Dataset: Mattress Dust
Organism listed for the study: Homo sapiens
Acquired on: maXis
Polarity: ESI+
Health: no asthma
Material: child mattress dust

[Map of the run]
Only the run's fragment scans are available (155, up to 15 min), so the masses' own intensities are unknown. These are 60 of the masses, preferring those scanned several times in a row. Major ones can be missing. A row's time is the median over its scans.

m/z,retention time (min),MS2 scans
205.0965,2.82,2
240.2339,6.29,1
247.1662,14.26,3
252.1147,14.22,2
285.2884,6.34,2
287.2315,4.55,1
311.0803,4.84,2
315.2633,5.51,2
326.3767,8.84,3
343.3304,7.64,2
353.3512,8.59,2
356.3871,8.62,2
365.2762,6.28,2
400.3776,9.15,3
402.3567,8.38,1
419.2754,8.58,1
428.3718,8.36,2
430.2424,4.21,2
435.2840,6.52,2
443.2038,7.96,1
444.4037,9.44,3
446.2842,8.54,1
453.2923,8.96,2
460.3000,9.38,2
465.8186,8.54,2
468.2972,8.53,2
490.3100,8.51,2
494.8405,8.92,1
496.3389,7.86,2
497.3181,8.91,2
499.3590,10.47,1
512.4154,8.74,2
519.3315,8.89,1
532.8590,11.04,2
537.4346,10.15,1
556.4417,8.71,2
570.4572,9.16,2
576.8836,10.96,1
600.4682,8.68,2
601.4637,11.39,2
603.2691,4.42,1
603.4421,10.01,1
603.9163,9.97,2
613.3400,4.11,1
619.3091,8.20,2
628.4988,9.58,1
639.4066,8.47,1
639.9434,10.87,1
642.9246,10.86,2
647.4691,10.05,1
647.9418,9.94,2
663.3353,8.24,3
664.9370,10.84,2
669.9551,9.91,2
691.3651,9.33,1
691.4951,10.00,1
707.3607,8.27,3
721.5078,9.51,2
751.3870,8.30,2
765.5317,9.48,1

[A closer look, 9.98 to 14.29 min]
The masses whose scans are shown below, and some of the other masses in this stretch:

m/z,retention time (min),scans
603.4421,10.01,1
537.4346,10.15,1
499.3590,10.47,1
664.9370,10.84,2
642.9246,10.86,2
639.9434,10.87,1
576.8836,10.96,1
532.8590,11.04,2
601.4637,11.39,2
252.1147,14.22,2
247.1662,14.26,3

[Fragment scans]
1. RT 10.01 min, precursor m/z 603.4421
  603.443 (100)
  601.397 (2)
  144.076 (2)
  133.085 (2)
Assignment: Best ion formula, uncertain: C31H64NaO9+. A better scan would help confirm this.

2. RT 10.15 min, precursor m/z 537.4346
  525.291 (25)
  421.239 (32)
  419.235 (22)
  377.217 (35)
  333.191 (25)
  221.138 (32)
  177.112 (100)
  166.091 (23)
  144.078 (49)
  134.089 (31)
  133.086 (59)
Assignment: Likely formula C29H60O8 ([M+H]+, ion C29H61O8+).
Possible structures for C29H60O8 [M+H]+ (probability):
  CCCCCCCCCCCCCCCOCCOCCOCCOCCOCCOCCOCCO (0.44)
  CC(C)CCCC(C)CCCC(C)CCOCCOCCOCCOCCOCCOCCOCCO (0.03)
  CCCCCCCCCCCCCOCC(C)OCC(C)OCCOCCOCCOCCOCCO (0.03)
  something else (0.50)

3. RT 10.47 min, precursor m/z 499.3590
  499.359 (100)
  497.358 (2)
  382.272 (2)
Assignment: Best ion formula, uncertain: C26H52NaO7+. A better scan would help confirm this.

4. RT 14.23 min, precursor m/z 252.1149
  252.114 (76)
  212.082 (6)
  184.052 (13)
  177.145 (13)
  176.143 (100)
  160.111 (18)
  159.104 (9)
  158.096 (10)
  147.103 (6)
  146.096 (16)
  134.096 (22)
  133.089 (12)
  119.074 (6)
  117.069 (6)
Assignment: Neutral losses: C5H8 to 184.052. Tentative formulas, best first: C14H19ClNO+, score 0.43.

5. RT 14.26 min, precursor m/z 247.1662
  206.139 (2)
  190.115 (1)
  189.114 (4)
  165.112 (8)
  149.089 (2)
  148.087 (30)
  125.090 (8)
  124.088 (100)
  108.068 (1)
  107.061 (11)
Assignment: Best ion formula, uncertain: C12H19N6+.

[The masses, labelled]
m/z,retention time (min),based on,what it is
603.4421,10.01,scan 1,tentatively C31H64NaO9+
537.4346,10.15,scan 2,probably C29H60O8 [M+H]+
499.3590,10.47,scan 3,tentatively C26H52NaO7+
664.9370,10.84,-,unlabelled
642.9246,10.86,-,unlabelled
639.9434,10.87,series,"likely a PEG-type polymer or detergent, in a series 44.026 Da apart in neutral mass"
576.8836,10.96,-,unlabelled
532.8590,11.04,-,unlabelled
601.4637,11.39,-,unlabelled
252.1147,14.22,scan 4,unlabelled
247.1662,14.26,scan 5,tentatively C12H19N6+